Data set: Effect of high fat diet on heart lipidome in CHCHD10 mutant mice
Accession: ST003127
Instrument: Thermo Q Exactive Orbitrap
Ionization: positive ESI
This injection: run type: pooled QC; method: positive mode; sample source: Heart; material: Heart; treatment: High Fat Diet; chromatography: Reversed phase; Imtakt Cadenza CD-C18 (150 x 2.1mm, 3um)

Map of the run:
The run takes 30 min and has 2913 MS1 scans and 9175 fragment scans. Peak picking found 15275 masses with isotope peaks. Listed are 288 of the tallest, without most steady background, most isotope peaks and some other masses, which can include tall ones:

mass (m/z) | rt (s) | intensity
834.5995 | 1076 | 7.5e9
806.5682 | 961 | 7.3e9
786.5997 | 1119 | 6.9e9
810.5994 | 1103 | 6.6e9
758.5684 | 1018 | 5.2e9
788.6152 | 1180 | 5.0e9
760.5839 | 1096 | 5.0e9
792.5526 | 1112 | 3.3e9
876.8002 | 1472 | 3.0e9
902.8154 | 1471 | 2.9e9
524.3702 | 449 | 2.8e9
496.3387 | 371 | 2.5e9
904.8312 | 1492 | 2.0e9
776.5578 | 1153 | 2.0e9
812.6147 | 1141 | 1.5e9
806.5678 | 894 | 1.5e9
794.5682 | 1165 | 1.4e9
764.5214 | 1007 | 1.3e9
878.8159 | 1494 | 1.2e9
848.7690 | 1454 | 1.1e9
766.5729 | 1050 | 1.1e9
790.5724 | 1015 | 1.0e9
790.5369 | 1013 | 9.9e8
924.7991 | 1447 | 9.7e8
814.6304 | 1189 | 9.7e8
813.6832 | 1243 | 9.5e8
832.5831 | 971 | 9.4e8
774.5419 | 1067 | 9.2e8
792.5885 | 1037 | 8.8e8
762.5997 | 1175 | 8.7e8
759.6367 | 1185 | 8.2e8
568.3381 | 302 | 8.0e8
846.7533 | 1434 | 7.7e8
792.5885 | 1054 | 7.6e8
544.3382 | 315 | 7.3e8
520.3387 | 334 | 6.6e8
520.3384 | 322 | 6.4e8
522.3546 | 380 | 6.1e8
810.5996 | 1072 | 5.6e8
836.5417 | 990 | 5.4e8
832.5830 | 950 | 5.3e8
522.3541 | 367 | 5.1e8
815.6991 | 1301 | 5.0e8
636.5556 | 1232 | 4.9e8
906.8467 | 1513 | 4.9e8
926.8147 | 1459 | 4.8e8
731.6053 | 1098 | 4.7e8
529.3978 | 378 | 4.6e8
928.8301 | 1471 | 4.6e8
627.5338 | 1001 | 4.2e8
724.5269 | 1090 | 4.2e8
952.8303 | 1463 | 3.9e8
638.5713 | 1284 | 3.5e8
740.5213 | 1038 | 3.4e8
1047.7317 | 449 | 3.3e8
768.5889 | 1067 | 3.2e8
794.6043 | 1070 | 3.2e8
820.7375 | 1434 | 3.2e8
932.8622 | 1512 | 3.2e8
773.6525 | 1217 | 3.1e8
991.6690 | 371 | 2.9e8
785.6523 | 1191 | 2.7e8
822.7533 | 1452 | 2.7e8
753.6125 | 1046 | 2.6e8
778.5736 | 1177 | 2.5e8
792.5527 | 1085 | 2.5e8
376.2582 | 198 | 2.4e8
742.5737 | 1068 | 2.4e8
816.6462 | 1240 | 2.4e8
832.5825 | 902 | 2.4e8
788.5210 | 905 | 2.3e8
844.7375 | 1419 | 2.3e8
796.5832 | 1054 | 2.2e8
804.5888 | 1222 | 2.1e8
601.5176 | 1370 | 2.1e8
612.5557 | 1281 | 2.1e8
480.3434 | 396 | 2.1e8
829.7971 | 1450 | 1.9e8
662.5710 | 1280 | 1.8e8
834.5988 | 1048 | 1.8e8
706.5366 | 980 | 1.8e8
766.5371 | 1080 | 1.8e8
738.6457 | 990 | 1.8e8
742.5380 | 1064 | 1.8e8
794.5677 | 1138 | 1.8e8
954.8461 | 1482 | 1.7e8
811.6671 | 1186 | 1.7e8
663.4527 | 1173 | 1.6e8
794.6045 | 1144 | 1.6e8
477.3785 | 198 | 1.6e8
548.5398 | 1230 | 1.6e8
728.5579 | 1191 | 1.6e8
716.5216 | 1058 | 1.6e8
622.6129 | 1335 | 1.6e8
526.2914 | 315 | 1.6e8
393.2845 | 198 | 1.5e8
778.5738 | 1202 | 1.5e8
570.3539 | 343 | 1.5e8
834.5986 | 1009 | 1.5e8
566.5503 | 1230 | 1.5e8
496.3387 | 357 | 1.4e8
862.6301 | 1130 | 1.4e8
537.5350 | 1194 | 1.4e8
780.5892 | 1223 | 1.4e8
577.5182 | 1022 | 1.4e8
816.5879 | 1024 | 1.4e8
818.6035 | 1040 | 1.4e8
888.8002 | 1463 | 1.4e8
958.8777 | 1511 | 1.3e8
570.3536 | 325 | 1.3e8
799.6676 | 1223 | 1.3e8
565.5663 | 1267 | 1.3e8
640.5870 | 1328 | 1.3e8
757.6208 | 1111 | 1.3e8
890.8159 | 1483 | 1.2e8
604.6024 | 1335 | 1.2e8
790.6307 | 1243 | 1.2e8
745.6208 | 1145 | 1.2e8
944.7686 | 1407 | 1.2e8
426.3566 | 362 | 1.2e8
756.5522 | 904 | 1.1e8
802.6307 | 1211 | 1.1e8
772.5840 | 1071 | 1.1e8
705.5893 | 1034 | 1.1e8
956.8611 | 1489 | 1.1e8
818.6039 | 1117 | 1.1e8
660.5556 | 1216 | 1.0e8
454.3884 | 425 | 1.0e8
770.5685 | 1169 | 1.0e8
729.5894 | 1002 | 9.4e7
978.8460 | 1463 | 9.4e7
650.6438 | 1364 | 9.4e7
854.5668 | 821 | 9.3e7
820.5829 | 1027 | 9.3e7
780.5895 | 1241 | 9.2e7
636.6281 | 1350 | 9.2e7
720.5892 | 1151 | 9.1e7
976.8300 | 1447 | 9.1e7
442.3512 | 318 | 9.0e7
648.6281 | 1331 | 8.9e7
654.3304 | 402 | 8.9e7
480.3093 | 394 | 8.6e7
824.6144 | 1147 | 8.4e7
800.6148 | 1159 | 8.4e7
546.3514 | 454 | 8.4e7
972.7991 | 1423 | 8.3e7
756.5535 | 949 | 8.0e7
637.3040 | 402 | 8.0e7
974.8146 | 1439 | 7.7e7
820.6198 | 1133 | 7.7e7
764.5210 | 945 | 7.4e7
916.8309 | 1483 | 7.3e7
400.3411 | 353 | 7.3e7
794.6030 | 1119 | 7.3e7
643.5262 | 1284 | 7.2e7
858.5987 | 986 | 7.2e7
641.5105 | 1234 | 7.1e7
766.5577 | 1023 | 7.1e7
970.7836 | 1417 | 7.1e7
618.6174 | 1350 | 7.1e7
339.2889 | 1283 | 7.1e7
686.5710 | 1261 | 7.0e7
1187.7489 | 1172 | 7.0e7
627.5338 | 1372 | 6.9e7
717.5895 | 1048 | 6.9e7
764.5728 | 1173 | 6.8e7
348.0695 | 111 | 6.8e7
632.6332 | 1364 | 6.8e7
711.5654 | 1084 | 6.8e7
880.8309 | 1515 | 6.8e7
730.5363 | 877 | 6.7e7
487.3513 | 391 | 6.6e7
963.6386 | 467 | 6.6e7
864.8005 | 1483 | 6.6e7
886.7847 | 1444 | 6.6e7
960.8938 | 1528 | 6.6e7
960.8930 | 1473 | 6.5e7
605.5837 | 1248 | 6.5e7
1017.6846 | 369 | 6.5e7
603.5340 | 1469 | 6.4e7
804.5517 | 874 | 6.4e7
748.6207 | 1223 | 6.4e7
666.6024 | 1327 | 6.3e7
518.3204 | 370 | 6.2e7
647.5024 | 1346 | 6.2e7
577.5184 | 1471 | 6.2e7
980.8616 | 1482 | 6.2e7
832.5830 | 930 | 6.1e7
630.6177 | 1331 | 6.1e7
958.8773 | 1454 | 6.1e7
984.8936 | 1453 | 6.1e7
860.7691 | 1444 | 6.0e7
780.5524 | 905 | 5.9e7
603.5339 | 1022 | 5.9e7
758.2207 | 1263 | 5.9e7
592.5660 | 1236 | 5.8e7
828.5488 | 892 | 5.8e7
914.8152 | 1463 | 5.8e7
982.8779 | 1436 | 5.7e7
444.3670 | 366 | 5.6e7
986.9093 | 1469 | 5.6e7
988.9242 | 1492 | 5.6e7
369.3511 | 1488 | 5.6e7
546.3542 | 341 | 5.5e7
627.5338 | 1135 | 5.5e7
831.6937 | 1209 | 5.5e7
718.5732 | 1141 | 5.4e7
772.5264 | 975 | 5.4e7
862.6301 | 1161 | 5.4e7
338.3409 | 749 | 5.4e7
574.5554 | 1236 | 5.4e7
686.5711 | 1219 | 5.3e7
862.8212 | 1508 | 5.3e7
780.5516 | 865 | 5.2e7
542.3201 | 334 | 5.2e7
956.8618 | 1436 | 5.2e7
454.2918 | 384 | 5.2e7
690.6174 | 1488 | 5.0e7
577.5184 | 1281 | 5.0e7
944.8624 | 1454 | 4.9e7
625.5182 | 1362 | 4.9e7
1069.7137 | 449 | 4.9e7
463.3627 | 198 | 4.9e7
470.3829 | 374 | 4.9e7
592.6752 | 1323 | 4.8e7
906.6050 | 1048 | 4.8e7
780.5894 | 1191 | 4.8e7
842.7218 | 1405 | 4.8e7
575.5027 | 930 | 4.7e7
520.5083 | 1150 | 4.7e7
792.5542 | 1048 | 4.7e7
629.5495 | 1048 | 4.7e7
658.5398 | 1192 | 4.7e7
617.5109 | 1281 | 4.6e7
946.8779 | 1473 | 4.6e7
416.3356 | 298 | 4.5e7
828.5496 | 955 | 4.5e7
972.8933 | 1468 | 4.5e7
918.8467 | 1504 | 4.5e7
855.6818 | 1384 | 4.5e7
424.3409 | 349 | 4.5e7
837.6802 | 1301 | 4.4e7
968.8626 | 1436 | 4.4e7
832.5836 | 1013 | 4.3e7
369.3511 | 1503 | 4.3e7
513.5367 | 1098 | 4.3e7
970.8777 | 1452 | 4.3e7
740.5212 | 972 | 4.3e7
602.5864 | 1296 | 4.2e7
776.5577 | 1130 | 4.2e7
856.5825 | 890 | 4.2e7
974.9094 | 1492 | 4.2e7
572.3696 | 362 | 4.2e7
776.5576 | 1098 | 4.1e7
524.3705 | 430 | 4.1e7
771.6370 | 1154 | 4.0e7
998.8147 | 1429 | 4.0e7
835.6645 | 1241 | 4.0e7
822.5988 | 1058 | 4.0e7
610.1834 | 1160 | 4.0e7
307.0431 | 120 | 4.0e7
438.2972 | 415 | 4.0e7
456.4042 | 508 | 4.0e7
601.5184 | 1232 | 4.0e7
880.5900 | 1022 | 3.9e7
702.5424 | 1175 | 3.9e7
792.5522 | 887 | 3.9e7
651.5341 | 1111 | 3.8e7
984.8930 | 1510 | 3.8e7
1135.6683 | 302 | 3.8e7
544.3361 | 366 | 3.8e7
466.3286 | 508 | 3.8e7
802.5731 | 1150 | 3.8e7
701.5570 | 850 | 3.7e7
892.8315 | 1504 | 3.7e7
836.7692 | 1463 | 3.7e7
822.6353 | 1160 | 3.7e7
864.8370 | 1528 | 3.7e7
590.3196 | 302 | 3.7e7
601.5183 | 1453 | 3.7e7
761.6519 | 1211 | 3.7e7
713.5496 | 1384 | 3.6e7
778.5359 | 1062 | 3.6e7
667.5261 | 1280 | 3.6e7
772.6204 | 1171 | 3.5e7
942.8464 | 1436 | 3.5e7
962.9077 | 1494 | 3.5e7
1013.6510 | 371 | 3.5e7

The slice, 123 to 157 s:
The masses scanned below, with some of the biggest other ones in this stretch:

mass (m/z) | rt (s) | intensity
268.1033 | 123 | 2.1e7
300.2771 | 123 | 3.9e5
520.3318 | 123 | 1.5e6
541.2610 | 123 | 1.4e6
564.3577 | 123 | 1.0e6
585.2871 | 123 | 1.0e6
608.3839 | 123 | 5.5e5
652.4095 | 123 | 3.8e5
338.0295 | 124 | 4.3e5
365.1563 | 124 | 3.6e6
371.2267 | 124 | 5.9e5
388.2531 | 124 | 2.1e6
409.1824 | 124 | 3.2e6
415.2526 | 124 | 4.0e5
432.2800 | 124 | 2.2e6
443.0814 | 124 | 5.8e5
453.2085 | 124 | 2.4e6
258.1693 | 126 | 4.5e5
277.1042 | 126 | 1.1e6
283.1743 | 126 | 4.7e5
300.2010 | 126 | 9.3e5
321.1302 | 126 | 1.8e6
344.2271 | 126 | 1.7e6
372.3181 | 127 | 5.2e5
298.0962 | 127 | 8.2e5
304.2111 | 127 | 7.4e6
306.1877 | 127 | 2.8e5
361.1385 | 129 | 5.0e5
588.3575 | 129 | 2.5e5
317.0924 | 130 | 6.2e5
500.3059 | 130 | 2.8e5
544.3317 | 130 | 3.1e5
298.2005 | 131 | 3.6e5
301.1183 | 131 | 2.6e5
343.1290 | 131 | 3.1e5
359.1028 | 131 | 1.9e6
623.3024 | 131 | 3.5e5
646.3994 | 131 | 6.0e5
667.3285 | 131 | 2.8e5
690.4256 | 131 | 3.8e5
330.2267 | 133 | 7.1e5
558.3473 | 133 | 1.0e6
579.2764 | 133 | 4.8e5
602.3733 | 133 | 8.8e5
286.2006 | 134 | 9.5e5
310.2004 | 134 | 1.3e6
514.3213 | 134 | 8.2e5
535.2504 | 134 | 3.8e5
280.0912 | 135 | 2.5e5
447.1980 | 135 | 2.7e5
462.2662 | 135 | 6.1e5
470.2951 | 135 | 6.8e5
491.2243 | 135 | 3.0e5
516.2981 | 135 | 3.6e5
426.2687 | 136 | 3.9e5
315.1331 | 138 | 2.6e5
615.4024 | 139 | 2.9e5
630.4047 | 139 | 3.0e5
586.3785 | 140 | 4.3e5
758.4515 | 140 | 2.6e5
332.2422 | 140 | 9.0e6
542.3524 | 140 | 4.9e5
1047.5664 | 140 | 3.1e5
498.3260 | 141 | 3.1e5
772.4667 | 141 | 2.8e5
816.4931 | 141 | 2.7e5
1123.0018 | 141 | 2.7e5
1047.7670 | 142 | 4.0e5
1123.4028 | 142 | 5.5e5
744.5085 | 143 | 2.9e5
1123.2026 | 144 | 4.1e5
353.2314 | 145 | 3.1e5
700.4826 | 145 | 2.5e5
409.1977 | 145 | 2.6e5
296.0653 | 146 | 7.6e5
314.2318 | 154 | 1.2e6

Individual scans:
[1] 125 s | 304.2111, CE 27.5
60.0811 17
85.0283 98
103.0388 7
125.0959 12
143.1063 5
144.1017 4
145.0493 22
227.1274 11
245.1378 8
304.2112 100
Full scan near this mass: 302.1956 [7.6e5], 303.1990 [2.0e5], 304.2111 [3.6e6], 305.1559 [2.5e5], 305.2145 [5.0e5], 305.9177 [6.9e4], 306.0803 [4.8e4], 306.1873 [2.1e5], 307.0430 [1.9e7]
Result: [M+H]+ of CAR 8:0;O, C15H29NO5 (rule-based lipid annotation).
Annotated peaks: 304.2112 = C15H30NO5+ (precursor) | 245.1378 = C12H21O5+ loss of C3H9N | 227.1274 = C12H19O4+ | 145.0493 = C6H9O4+ | 144.1017 = C7H14NO2+ | 143.1063 = C8H15O2+ | 125.0959 = C8H13O+ | 103.0388 = C4H7O3+ | 85.0283 = C4H5O2+ | 60.0811 = C3H10N+

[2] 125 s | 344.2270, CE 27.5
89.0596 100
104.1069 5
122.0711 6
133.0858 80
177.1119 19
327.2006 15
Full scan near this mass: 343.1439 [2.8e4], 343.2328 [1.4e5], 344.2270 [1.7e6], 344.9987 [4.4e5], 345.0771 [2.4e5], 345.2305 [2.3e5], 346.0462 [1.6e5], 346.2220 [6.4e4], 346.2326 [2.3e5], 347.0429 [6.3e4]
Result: [M+NH4]+ of C14H30O8: heptaethylene glycol, OCCOCCOCCOCCOCCOCCOCCO.
Annotated peaks: 327.2006 = C14H31O8+ loss of NH3 | 177.1119 = C8H17O4+ | 133.0858 = C6H13O3+ | 89.0596 = C4H9O2+
Candidates for C14H30O8 [M+NH4]+, with the chance of each: heptaethylene glycol, OCCOCCOCCOCCOCCOCCOCCO (0.96) | none of these (0.04)

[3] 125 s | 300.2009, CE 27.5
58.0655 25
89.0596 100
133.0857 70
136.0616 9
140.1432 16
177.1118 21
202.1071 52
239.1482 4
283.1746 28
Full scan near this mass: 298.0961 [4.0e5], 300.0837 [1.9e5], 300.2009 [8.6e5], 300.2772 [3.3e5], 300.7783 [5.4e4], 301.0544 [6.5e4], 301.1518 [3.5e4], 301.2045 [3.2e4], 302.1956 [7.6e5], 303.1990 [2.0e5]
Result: Composition C12H30NO7+; not identified further. Class: Organooxygen compounds.
Annotated peaks: 283.1746 = C12H27O7+ loss of NH3 | 239.1482 = C10H23O6+ loss of C2H7NO | 202.1071 = C9H16NO4+ | 133.0857 = C6H13O3+ | 89.0596 = C4H9O2+

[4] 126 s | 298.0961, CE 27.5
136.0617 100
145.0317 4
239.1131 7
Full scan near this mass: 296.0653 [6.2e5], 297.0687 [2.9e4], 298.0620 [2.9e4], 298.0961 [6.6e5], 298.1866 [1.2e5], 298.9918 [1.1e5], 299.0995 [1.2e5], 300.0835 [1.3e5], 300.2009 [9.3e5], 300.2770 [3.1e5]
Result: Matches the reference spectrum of 5'-methylthioadenosine. Formula C11H15N5O3S, ion [M+H]+, structure CSCC1OC(n2cnc3c(N)ncnc32)C(O)C1O.
Annotated peaks: 145.0317 = C6H9O2S+ | 136.0617 = C5H6N5+ protonated adenine

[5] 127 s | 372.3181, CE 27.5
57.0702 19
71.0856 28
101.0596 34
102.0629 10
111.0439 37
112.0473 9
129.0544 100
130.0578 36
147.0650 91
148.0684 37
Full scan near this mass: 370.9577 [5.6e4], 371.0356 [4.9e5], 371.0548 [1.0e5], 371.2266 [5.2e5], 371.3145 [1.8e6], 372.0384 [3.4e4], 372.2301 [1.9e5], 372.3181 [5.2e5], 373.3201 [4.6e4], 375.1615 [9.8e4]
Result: [M+H]+ of C22H42O4, probably Di(2-ethylhexyl) adipate, CCCCC(CC)COC(=O)CCCCC(=O)OCC(CC)CCCC. What was isolated is the M+1 isotope of that ion.

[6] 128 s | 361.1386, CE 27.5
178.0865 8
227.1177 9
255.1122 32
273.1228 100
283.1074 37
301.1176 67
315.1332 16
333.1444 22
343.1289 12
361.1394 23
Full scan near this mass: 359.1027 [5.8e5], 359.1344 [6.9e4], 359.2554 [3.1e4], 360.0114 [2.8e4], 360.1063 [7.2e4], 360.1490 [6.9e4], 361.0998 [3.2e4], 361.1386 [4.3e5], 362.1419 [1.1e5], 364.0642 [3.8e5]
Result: Ion C18H21N2O6+, likely [M+H]+ of C18H20N2O6; structure open.
Annotated peaks: 361.1394 = C18H21N2O6+ (precursor) | 343.1289 = C18H19N2O5+ loss of H2O | 333.1444 = C17H21N2O5+ loss of CO | 315.1332 = C17H19N2O4+ loss of CH2O2 | 301.1176 = C16H17N2O4+ loss of C2H4O2 | 283.1074 = C16H15N2O3+ loss of C2H6O3 | 273.1228 = C15H17N2O3+ loss of C3H4O3 | 255.1122 = C15H15N2O2+ | 227.1177 = C14H15N2O+ | 178.0865 = C10H12NO2+
Candidates for C18H20N2O6 [M+H]+, with the chance of each: CC1=C(CCC(=O)O)C(=Cc2[nH]c(C=O)c(C)c2CCC(=O)O)NC1=O (in silico) (0.09) | Cc1c(-c2[nH]c(C=O)c(CCC(=O)O)c2C)[nH]c(C=O)c1CCC(=O)O (in silico) (0.03) | Cc1c(C=O)[nH]c(-c2[nH]c(C=O)c(C)c2CCC(=O)O)c1CCC(=O)O (in silico) (0.03) | none of these (0.85)

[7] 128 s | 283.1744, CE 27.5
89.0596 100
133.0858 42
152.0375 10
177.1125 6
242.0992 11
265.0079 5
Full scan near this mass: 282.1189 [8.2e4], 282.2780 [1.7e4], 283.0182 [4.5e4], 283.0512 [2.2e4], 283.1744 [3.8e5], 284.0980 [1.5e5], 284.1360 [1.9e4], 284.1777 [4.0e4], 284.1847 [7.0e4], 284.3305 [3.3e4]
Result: Elutes with scan 3, and together they fit one molecule, C12H26O7, as [M+NH4]+ there and [M+H]+ here. [M+H]+ of C12H26O7: Hexaethylene glycol, OCCOCCOCCOCCOCCOCCO.
Annotated peaks: 177.1125 = C8H17O4+ | 133.0858 = C6H13O3+ | 89.0596 = C4H9O2+
Candidates for C12H26O7 [M+H]+, with the chance of each: Hexaethylene glycol, OCCOCCOCCOCCOCCOCCO (0.92) | none of these (0.08)

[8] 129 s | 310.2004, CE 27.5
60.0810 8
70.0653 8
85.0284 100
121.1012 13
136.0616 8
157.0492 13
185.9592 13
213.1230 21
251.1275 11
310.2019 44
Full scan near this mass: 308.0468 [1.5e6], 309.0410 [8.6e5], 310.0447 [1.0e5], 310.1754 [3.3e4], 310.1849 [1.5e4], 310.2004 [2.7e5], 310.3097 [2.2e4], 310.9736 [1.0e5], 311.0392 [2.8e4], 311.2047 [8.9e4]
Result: [M+H]+ of CAR 10:3, C17H27NO4 (rule-based lipid annotation).
Annotated peaks: 310.2019 = C17H28NO4+ (precursor) | 251.1275 = C14H19O4+ loss of C3H9N | 157.0492 = C7H9O4+ | 121.1012 = C9H13+ | 85.0284 = C4H5O2+ | 70.0653 = C4H8N+ | 60.0810 = C3H10N+

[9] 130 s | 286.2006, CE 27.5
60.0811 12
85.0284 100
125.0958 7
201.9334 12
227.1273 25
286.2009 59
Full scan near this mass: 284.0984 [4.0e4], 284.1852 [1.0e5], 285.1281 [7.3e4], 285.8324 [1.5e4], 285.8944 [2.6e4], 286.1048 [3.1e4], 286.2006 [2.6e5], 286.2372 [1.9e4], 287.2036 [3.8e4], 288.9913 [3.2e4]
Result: Composition C15H28NO4+; not identified further.
Annotated peaks: 286.2009 = C15H28NO4+ (precursor) | 227.1273 = C12H19O4+ loss of C3H9N | 125.0958 = C8H13O+ | 85.0284 = C4H5O2+ | 60.0811 = C3H10N+

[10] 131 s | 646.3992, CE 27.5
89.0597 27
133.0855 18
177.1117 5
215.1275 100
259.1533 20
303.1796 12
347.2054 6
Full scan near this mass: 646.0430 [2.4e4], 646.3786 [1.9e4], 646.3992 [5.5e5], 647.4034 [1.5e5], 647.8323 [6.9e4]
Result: Ion C29H60NO14+, likely [M+NH4]+ of C29H56O14; structure open.
Annotated peaks: 347.2054 = C17H31O7+ | 303.1796 = C15H27O6+ | 259.1533 = C13H23O5+ | 215.1275 = C11H19O4+ | 177.1117 = C8H17O4+ | 133.0855 = C6H13O3+ | 89.0597 = C4H9O2+
Candidates for C29H56O14 [M+NH4]+, with the chance of each: O=C(O)CCCCCCCC(=O)OCCOCCOCCOCCOCCOCCOCCOCCOCCOCCO (in silico) (0.16) | none of these (0.84)

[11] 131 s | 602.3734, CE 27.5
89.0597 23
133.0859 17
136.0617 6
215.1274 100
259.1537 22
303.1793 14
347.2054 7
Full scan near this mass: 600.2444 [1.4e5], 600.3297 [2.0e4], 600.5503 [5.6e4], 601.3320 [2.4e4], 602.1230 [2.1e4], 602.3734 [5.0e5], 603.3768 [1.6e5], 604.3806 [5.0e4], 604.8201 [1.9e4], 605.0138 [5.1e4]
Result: Ion C27H56NO13+, likely [M+NH4]+ of C27H52O13; structure open.
Annotated peaks: 303.1793 = C15H27O6+ | 259.1537 = C13H23O5+ | 215.1274 = C11H19O4+ | 133.0859 = C6H13O3+ | 89.0597 = C4H9O2+
Candidates for C27H52O13 [M+NH4]+, with the chance of each: O=C(O)CCCCCCCC(=O)OCCOCCOCCOCCOCCOCCOCCOCCOCCO (in silico) (0.15) | O=C(CCCCCCCC(=O)OCCOCCOCCOCCOCCO)OCCOCCOCCOCCO (in silico) (0.07) | none of these (0.78)

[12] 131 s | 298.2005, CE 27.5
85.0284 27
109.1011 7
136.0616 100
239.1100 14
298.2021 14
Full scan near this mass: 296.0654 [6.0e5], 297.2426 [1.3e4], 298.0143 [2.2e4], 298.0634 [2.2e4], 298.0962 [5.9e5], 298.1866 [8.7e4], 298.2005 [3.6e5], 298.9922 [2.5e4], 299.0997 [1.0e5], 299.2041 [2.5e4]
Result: Low-mass fragments fit 136.0616 C5H6N5+, 109.1011 C8H13+, 85.0284 C4H5O2+. Commonly read as 136.0616 (protonated adenine), though other structures fit. No formula scored well. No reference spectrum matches. The spectrum may be mixed.

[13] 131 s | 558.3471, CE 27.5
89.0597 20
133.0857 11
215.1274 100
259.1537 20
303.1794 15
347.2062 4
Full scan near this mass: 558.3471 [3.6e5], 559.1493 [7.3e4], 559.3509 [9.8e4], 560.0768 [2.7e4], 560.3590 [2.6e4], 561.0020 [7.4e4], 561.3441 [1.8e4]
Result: Ion C25H52NO12+, likely [M+NH4]+ of C25H48O12; structure open.
Annotated peaks: 303.1794 = C15H27O6+ | 259.1537 = C13H23O5+ | 215.1274 = C11H19O4+ | 133.0857 = C6H13O3+ | 89.0597 = C4H9O2+
Candidates for C25H48O12 [M+NH4]+, with the chance of each: O=C(O)CCCCCCCC(=O)OCCOCCOCCOCCOCCOCCOCCOCCO (in silico) (0.13) | O=C(CCCCCCCC(=O)OCCOCCOCCOCCO)OCCOCCOCCOCCO (in silico) (0.09) | none of these (0.78)

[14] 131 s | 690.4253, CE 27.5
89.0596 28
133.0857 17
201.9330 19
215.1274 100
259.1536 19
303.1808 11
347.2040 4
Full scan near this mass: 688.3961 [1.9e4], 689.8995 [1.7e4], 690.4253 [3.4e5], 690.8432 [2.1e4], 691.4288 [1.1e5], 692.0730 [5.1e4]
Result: Ion C31H64NO15+, likely [M+NH4]+ of C31H60O15; structure open.
Annotated peaks: 303.1808 = C15H27O6+ | 259.1536 = C13H23O5+ | 215.1274 = C11H19O4+ | 133.0857 = C6H13O3+ | 89.0596 = C4H9O2+
Candidates for C31H60O15 [M+NH4]+, with the chance of each: O=C(O)CCCCCCCC(=O)OCCOCCOCCOCCOCCOCCOCCOCCOCCOCCOCCO (in silico) (0.20) | none of these (0.80)

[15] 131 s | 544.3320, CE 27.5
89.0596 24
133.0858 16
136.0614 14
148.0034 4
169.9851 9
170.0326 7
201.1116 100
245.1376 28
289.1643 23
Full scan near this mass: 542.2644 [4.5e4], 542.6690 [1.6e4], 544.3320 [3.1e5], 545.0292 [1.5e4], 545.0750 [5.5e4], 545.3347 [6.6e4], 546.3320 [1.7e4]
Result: Tentatively O=C(CCCCCCC(=O)OCCOCCOCCOCCO)OCCOCCOCCOCCO (C24H46O12, [M+NH4]+).
Annotated peaks: 289.1643 = C14H25O6+ | 245.1376 = C12H21O5+ | 201.1116 = C10H17O4+ | 133.0858 = C6H13O3+ | 89.0596 = C4H9O2+
Candidates for C24H46O12 [M+NH4]+, with the chance of each: O=C(CCCCCCC(=O)OCCOCCOCCOCCO)OCCOCCOCCOCCO (0.59) | none of these (0.41)

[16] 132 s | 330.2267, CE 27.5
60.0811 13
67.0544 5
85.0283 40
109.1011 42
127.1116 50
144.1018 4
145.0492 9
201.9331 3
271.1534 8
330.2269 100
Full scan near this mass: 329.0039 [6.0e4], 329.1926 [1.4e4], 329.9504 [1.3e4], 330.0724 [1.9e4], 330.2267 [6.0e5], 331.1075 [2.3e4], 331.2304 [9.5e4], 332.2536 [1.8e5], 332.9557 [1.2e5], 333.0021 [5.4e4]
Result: Level 3: CAR 10:1;O | C17H31NO5 | [M+H]+. The places of the oxygens and of any double bond are not determined.
Annotated peaks: 330.2269 = C17H32NO5+ (precursor) | 271.1534 = C14H23O5+ loss of C3H9N | 145.0492 = C6H9O4+ | 144.1018 = C7H14NO2+ | 127.1116 = C8H15O+ | 109.1011 = C8H13+ | 85.0283 = C4H5O2+ | 67.0544 = C5H7+ | 60.0811 = C3H10N+

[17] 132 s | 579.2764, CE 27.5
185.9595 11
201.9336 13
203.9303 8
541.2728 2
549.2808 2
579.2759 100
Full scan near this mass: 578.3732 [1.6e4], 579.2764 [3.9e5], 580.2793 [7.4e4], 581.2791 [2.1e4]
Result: Appears at about the same time as scan 13, and the two masses fit one molecule, C25H48O12, as [M+NH4]+ there and [M+K]+ here. So this ion is probably C25H48KO12+.

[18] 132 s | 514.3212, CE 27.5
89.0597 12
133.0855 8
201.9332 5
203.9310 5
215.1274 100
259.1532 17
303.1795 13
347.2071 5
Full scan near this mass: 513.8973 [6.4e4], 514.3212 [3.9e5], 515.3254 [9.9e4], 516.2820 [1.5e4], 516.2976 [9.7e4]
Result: Ion C23H48NO11+, likely [M+NH4]+ of C23H44O11; structure open.
Annotated peaks: 259.1532 = C13H23O5+ | 215.1274 = C11H19O4+ | 133.0855 = C6H13O3+ | 89.0597 = C4H9O2+
Candidates for C23H44O11 [M+NH4]+, with the chance of each: O=C(O)CCCCCCCC(=O)OCCOCCOCCOCCOCCOCCOCCO (in silico) (0.15) | O=C(CCCCCCCC(=O)OCCOCCOCCOCCO)OCCOCCOCCO (in silico) (0.07) | none of these (0.78)

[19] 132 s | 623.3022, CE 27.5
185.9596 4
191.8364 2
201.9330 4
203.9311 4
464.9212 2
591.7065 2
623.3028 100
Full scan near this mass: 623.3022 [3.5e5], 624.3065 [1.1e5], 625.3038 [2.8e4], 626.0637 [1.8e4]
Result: Comes out with scan 11, and the two masses fit one molecule, C27H52O13, as [M+NH4]+ there and [M+K]+ here. The ion is then C27H52KO13+.

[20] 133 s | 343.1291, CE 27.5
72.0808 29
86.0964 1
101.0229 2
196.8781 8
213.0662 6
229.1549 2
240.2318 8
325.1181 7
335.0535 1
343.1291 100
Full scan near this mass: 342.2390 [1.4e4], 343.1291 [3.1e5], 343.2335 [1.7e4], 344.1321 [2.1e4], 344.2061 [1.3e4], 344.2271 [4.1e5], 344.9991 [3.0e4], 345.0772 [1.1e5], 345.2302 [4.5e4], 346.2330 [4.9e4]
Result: Appears at about the same time as scan 6, which has this ion among its fragments, so it may be a piece formed before the scan. Without that clue: Best ion formula, uncertain: C18H19N2O5+. This ion alone may not settle the call.
Annotated peaks: 343.1291 = C18H19N2O5+ (precursor) | 325.1181 = C18H17N2O4+ loss of H2O | 213.0662 = C12H9N2O2+ | 101.0229 = C4H5O3+ | 86.0964 = C5H12N+ | 72.0808 = C4H10N+

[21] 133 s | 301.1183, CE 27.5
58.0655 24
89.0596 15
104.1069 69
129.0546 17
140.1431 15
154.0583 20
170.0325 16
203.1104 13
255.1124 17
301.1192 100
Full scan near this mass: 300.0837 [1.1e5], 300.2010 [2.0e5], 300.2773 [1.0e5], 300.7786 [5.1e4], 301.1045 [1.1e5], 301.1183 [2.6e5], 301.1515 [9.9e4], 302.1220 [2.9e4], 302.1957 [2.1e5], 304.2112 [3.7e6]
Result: Appears at about the same time as scan 6, which has this ion among its fragments, so it may be a piece formed before the scan. From this scan alone: Low-mass fragments fit 129.0546 C6H9O3+, 104.1069 C5H14NO+, 89.0596 C4H9O2+, 58.0655 C3H8N+. Commonly read as 104.1069 (choline), 89.0596 (polyethylene glycol unit), though other structures fit. No formula scored well. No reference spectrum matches. The spectrum may be mixed.

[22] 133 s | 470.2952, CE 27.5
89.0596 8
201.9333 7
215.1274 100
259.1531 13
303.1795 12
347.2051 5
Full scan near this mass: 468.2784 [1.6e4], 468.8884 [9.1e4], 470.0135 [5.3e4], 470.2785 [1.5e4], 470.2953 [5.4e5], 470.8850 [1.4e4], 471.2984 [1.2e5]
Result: Ion C21H44NO10+, likely [M+NH4]+ of C21H40O10; structure open.
Annotated peaks: 215.1274 = C11H19O4+ | 89.0596 = C4H9O2+
Candidates for C21H40O10 [M+NH4]+, with the chance of each: O=C(O)CCCCCCCC(=O)OCCOCCOCCOCCOCCOCCO (in silico) (0.21) | none of these (0.79)

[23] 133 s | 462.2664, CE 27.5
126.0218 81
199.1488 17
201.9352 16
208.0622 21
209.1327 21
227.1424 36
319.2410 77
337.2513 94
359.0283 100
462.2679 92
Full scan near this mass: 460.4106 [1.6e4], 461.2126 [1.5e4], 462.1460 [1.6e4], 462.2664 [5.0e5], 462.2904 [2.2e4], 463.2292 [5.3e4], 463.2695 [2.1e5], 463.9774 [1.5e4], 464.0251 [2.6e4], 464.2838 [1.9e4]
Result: Composition C26H40NO4S+; not identified further. A better scan would help confirm this.
Annotated peaks: 462.2679 = C26H40NO4S+ (precursor) | 337.2513 = C24H33O+ | 319.2410 = C24H31+ | 227.1424 = C16H19O+ | 209.1327 = C16H17+ | 199.1488 = C15H19+ | 126.0218 = C2H8NO3S+

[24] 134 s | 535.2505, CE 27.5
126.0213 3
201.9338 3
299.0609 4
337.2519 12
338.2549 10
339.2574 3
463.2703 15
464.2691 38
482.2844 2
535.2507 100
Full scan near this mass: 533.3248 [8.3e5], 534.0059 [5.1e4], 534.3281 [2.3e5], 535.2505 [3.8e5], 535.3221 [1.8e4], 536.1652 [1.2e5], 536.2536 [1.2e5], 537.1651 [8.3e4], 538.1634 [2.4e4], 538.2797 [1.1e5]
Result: Comes out with scan 18, and together they fit one molecule, C23H44O11, as [M+NH4]+ there and [M+K]+ here. That would make the ion C23H44KO11+.

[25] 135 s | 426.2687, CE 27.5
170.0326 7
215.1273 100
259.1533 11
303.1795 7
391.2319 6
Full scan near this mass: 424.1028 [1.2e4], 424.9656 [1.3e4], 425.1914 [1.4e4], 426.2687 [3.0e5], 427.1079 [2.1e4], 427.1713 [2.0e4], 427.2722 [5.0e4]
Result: Ion C19H40NO9+, likely [M+NH4]+ of C19H36O9; structure open.
Annotated peaks: 391.2319 = C19H35O8+ loss of H2O + NH3 | 215.1273 = C11H19O4+
Candidates for C19H36O9 [M+NH4]+, with the chance of each: O=C(O)CCCCCCCC(=O)OCCOCCOCCOCCOCCO (in silico) (0.16) | none of these (0.84)

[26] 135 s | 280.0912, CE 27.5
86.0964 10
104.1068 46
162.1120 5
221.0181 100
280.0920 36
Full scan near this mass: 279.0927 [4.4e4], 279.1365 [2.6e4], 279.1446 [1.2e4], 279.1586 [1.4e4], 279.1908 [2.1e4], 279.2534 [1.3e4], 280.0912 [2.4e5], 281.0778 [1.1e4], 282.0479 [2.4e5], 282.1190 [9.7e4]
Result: [M+Na]+ of C8H20NO6P: Glycero-3-phosphocholine, C[N+](C)(C)CCOP(=O)([O-])OCC(O)CO. Class: Glycerophospholipids.
Annotated peaks: 280.0920 = C8H20NNaO6P+ (precursor) | 221.0181 = C5H11NaO6P+ loss of C3H9N | 162.1120 = C7H16NO3+ | 104.1068 = C5H14NO+ choline | 86.0964 = C5H12N+
Candidates for C8H20NO6P [M+Na]+, with the chance of each: Glycero-3-phosphocholine, C[N+](C)(C)CCOP(=O)([O-])OCC(O)CO (0.98) | none of these (0.02)

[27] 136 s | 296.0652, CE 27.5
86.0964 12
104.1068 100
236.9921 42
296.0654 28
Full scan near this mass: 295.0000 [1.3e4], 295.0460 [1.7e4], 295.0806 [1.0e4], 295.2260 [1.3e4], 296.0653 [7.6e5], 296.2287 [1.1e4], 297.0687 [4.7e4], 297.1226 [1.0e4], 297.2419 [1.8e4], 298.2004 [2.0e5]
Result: [M+K]+ of C8H20NO6P: Glycero-3-phosphocholine, C[N+](C)(C)CCOP(=O)([O-])OCC(O)CO. Class: Glycerophospholipids.
Annotated peaks: 296.0654 = C8H20KNO6P+ (precursor) | 236.9921 = C5H11KO6P+ loss of C3H9N | 104.1068 = C5H14NO+ choline | 86.0964 = C5H12N+
Candidates for C8H20NO6P [M+K]+, with the chance of each: Glycero-3-phosphocholine, C[N+](C)(C)CCOP(=O)([O-])OCC(O)CO (0.95) | none of these (0.05)

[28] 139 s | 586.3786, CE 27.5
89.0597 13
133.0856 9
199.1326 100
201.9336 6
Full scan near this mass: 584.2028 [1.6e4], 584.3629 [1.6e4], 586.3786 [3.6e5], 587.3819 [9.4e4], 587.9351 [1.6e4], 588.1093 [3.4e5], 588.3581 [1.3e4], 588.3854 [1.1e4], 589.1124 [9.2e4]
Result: Ion C27H56NO12+, likely [M+NH4]+ of C27H52O12; structure open.
Annotated peaks: 199.1326 = C11H19O3+ | 133.0856 = C6H13O3+ | 89.0597 = C4H9O2+

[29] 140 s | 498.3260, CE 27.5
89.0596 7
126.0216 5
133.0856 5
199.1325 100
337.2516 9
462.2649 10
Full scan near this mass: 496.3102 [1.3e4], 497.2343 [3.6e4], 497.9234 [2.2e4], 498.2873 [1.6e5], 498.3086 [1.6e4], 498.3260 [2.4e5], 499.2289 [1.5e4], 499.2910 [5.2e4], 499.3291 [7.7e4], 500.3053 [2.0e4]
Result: Ion C23H48NO10+, likely [M+NH4]+ of C23H44O10; structure open.
Annotated peaks: 199.1325 = C11H19O3+ | 133.0856 = C6H13O3+ | 89.0596 = C4H9O2+

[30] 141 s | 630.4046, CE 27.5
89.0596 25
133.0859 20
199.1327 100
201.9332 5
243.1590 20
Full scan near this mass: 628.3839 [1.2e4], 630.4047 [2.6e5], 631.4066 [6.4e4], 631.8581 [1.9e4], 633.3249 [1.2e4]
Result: Best ion formula, uncertain: C29H60NO13+.
Annotated peaks: 243.1590 = C13H23O4+ | 199.1327 = C11H19O3+ | 133.0859 = C6H13O3+ | 89.0596 = C4H9O2+

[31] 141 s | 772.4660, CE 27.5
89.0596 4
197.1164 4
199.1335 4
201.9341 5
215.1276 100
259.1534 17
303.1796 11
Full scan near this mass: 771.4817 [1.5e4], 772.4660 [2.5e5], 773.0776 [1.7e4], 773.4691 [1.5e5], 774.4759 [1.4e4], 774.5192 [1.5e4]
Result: Best ion formula, uncertain: C36H70NO16+.
Annotated peaks: 303.1796 = C15H27O6+ | 259.1534 = C13H23O5+ | 215.1276 = C11H19O4+ | 199.1335 = C11H19O3+ | 197.1164 = C11H17O3+ | 89.0596 = C4H9O2+
Candidates for C36H66O16 [M+NH4]+, with the chance of each: O=C(O)CCCCCCCC(=O)OCCOCCOCCOCCOCCOCCOCCOCCOCCOC(=O)CCCCCCCC(=O)O (in silico) (0.15) | none of these (0.85)

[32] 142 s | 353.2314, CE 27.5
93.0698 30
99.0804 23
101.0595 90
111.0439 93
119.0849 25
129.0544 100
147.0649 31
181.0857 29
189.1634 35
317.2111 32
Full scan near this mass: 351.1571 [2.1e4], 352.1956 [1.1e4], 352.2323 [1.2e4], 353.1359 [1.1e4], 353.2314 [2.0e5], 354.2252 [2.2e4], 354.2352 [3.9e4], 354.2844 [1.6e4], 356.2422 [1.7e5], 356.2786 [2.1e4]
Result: Composition C20H33O5+; not identified further.
Annotated peaks: 317.2111 = C20H29O3+ loss of 2 H2O | 189.1634 = C14H21+ | 181.0857 = C10H13O3+ | 147.0649 = C6H11O4+ | 129.0544 = C6H9O3+ | 119.0849 = C9H11+ | 111.0439 = C6H7O2+ | 101.0595 = C5H9O2+ | 99.0804 = C6H11O+ | 93.0698 = C7H9+

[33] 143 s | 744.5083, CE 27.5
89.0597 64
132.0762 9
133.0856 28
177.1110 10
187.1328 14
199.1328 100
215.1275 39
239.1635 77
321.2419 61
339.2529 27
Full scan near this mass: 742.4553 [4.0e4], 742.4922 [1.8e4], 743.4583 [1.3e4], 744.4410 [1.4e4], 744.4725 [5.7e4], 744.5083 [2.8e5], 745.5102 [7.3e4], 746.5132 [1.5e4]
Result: Best ion formula, uncertain: C36H74NO14+. The call may need more than this one scan.
Annotated peaks: 339.2529 = C20H35O4+ | 321.2419 = C20H33O3+ | 239.1635 = C14H23O3+ | 215.1275 = C11H19O4+ | 199.1328 = C11H19O3+ | 187.1328 = C10H19O3+ | 177.1110 = C8H17O4+ | 133.0856 = C6H13O3+ | 89.0597 = C4H9O2+
Candidates for C36H70O14 [M+NH4]+, with the chance of each: CCCCCCCC(=O)OCCOCCOCCOCCOCCOCCOCCOCCOCCOCCOCCOC(=O)CCCCC (0.14) | CCCCCC(=O)OCCOCCOCCOCCOCCOCCOCCOCCOCCOCCOCCOC(=O)C(CC)CCCC (0.11) | none of these (0.75)

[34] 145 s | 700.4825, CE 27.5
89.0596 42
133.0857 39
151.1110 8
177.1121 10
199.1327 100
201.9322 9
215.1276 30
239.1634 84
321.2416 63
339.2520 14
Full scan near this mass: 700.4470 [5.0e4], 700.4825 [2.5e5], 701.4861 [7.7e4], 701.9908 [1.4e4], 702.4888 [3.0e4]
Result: Best ion formula, uncertain: C34H70NO13+. The call may need more than this one scan.
Annotated peaks: 339.2520 = C20H35O4+ | 321.2416 = C20H33O3+ | 239.1634 = C14H23O3+ | 215.1276 = C11H19O4+ | 199.1327 = C11H19O3+ | 177.1121 = C8H17O4+ | 151.1110 = C10H15O+ | 133.0857 = C6H13O3+ | 89.0596 = C4H9O2+
Candidates for C34H66O13 [M+NH4]+, with the chance of each: CCCCCCCC(=O)OCCOCCOCCOCCOCCOCCOCCOCCOCCOCCOC(=O)CCCCC (0.18) | CCCCCC(=O)OCCOCCOCCOCCOCCOCCOCCOCCOCCOCCOC(=O)C(CC)CCCC (0.11) | none of these (0.71)

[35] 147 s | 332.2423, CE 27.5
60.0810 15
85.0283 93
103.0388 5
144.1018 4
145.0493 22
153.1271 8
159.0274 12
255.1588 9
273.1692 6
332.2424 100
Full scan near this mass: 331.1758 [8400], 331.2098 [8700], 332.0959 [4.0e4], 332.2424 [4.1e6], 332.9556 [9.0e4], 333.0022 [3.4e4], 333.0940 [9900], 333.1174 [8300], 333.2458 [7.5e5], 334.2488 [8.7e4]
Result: acylcarnitine; CAR 10:0;O; C17H33NO5; [M+H]+.
Annotated peaks: 332.2424 = C17H34NO5+ (precursor) | 273.1692 = C14H25O5+ loss of C3H9N | 255.1588 = C14H23O4+ | 153.1271 = C10H17O+ | 145.0493 = C6H9O4+ | 144.1018 = C7H14NO2+ | 103.0388 = C4H7O3+ | 85.0283 = C4H5O2+ | 60.0810 = C3H10N+

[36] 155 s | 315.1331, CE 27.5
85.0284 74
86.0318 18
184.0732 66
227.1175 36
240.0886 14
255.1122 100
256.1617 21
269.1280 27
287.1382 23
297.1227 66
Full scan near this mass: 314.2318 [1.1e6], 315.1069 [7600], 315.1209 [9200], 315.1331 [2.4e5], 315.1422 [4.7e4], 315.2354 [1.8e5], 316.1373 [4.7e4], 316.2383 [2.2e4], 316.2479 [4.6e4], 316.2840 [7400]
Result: Mass differences fit H2O to 297.1227, C2H4O2 to 255.1122. Candidate ion formulas, none certain: C17H19N2O4+ 0.97. The first would be C17H18N2O4 as [M+H]+. Under C17H19N2O4+: fragments: 297.1227 C17H17N2O3+, 287.1382 C16H19N2O3+, 269.1280 C16H17N2O2+, 255.1122 C15H15N2O2+, 227.1175 C14H15N2O+, 85.0284 C4H5O2+. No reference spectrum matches. The spectrum may be mixed.

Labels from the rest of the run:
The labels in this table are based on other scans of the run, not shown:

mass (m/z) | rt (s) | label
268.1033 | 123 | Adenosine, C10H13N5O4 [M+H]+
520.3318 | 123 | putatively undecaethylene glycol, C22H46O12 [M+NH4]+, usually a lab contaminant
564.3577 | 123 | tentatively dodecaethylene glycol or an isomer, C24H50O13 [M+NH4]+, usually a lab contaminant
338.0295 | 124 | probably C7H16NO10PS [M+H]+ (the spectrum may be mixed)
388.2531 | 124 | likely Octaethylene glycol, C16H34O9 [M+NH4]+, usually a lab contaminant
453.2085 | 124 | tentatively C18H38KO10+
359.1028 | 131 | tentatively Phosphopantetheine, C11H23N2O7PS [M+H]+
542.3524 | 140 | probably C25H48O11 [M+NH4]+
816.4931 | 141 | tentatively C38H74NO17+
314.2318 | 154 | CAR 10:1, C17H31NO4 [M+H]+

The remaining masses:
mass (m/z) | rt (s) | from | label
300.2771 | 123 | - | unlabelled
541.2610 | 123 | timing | probably [M+K]+ of the molecule that gives 520.3318 (putatively undecaethylene glycol), usually a lab contaminant
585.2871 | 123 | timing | probably [M+K]+ of the molecule that gives 564.3577 (tentatively dodecaethylene glycol or an isomer), usually a lab contaminant
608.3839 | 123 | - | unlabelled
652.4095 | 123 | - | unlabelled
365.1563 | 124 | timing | probably [M+K]+ of the molecule that gives 344.2271 (heptaethylene glycol), usually a lab contaminant
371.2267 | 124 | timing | probably [M+H]+ of the molecule that gives 388.2531 (likely Octaethylene glycol), usually a lab contaminant
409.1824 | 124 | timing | probably [M+K]+ of the molecule that gives 388.2531 (likely Octaethylene glycol), usually a lab contaminant
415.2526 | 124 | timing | probably [M+H]+ of the molecule that gives 453.2085 (tentatively C18H38O10)
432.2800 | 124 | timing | probably [M+NH4]+ of the molecule that gives 453.2085 (tentatively C18H38O10)
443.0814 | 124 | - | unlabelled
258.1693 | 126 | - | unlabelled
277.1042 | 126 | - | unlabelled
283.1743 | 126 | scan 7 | Hexaethylene glycol, C12H26O7 [M+H]+, usually a lab contaminant
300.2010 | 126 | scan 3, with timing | probably [M+NH4]+ of the molecule that gives 283.1743 (Hexaethylene glycol), usually a lab contaminant
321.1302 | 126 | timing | probably [M+K]+ of the molecule that gives 283.1743 (Hexaethylene glycol), usually a lab contaminant
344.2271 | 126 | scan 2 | heptaethylene glycol, C14H30O8 [M+NH4]+, usually a lab contaminant
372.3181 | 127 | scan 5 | perhaps an isotope peak of C22H43O4+
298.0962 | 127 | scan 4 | putatively 5'-methylthioadenosine, C11H15N5O3S [M+H]+
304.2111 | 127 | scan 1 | CAR 8:0;O, C15H29NO5 [M+H]+
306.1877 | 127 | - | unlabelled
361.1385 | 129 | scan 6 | probably C18H20N2O6 [M+H]+
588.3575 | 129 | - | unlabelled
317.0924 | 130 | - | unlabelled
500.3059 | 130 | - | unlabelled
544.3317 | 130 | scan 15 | tentatively O=C(CCCCCCC(=O)OCCOCCOCCOCCO)OCCOCCOCCOCCO, C24H46O12 [M+NH4]+, usually a lab contaminant
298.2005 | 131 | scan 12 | unlabelled
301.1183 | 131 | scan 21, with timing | probably an in-source fragment of the molecule that gives 361.1385 (C18H20N2O6)
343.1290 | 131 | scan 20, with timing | C18H19N2O5+, probably an in-source fragment of the molecule that gives 361.1385 (C18H20N2O6)
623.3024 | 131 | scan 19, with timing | probably [M+K]+ of the molecule that gives 602.3733 (C27H52O13)
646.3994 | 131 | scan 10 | probably C29H56O14 [M+NH4]+
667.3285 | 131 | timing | probably [M+K]+ of the molecule that gives 646.3994 (C29H56O14)
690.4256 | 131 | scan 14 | probably C31H60O15 [M+NH4]+
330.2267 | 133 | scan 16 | CAR 10:1;O, C17H31NO5 [M+H]+
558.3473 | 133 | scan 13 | probably C25H48O12 [M+NH4]+
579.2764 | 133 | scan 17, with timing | probably [M+K]+ of the molecule that gives 558.3473 (C25H48O12)
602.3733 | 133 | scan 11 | probably C27H52O13 [M+NH4]+
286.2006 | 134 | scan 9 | C15H28NO4+
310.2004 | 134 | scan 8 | CAR 10:3, C17H27NO4 [M+H]+
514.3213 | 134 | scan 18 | probably C23H44O11 [M+NH4]+
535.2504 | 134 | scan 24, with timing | probably [M+K]+ of the molecule that gives 514.3213 (C23H44O11)
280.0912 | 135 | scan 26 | Glycero-3-phosphocholine, C8H20NO6P [M+Na]+
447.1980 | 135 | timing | probably [M+K]+ of the molecule that gives 426.2687 (C19H36O9)
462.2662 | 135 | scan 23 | probably C26H40NO4S+
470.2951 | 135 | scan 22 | probably C21H40O10 [M+NH4]+
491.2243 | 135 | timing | probably [M+K]+ of the molecule that gives 470.2951 (C21H40O10)
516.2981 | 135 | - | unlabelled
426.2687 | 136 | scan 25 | probably C19H36O9 [M+NH4]+
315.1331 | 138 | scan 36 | unlabelled
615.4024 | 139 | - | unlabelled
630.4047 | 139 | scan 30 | tentatively C29H60NO13+
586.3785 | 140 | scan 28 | probably C27H52O12 [M+NH4]+
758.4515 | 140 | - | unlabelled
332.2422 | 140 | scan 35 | CAR 10:0;O, C17H33NO5 [M+H]+
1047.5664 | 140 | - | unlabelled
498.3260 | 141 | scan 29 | probably C23H44O10 [M+NH4]+
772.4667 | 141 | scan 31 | tentatively C36H70NO16+
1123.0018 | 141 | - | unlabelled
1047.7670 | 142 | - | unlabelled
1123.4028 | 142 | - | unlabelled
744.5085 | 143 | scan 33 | tentatively C36H74NO14+
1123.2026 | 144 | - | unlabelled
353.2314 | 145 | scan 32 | C20H33O5+
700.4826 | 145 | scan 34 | tentatively C34H70NO13+
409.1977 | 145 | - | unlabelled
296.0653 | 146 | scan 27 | Glycero-3-phosphocholine, C8H20NO6P [M+K]+

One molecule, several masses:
- At 123 s, 2 masses probably come from one molecule, putatively undecaethylene glycol (C22H46O12), usually a lab contaminant: 520.3318 [M+NH4]+ and 541.2610 [M+K]+.
- At 123 s, 2 masses probably come from one molecule, tentatively dodecaethylene glycol or an isomer (C24H50O13), usually a lab contaminant: 564.3577 [M+NH4]+ and 585.2871 [M+K]+.
- At 124 s, 3 masses probably come from one molecule, likely Octaethylene glycol (C16H34O9), usually a lab contaminant: 388.2531 [M+NH4]+, 371.2267 [M+H]+ and 409.1824 [M+K]+.
- At 124 s, 3 masses probably come from one molecule, C18H38O10: 453.2085 [M+K]+, 415.2526 [M+H]+ and 432.2800 [M+NH4]+.
- At 126 s, 2 masses probably come from one molecule, heptaethylene glycol (C14H30O8), usually a lab contaminant: 344.2271 [M+NH4]+ and 365.1563 [M+K]+.
- At 126 s, 3 masses probably come from one molecule, Hexaethylene glycol (C12H26O7), usually a lab contaminant: 283.1743 [M+H]+, 300.2010 [M+NH4]+ and 321.1302 [M+K]+.
- At 129 s, 3 masses probably come from one molecule, C18H20N2O6: 361.1385 [M+H]+, 301.1183 fragment and 343.1290 fragment.
- At 131 s, 2 masses probably come from one molecule, C29H56O14: 646.3994 [M+NH4]+ and 667.3285 [M+K]+.
- At 133 s, 2 masses probably come from one molecule, C25H48O12: 558.3473 [M+NH4]+ and 579.2764 [M+K]+.
- At 133 s, 2 masses probably come from one molecule, C27H52O13: 602.3733 [M+NH4]+ and 623.3024 [M+K]+.
- At 134 s, 2 masses probably come from one molecule, C23H44O11: 514.3213 [M+NH4]+ and 535.2504 [M+K]+.
- At 135 s, 2 masses probably come from one molecule, C21H40O10: 470.2951 [M+NH4]+ and 491.2243 [M+K]+.
- At 136 s, 2 masses probably come from one molecule, C19H36O9: 426.2687 [M+NH4]+ and 447.1980 [M+K]+.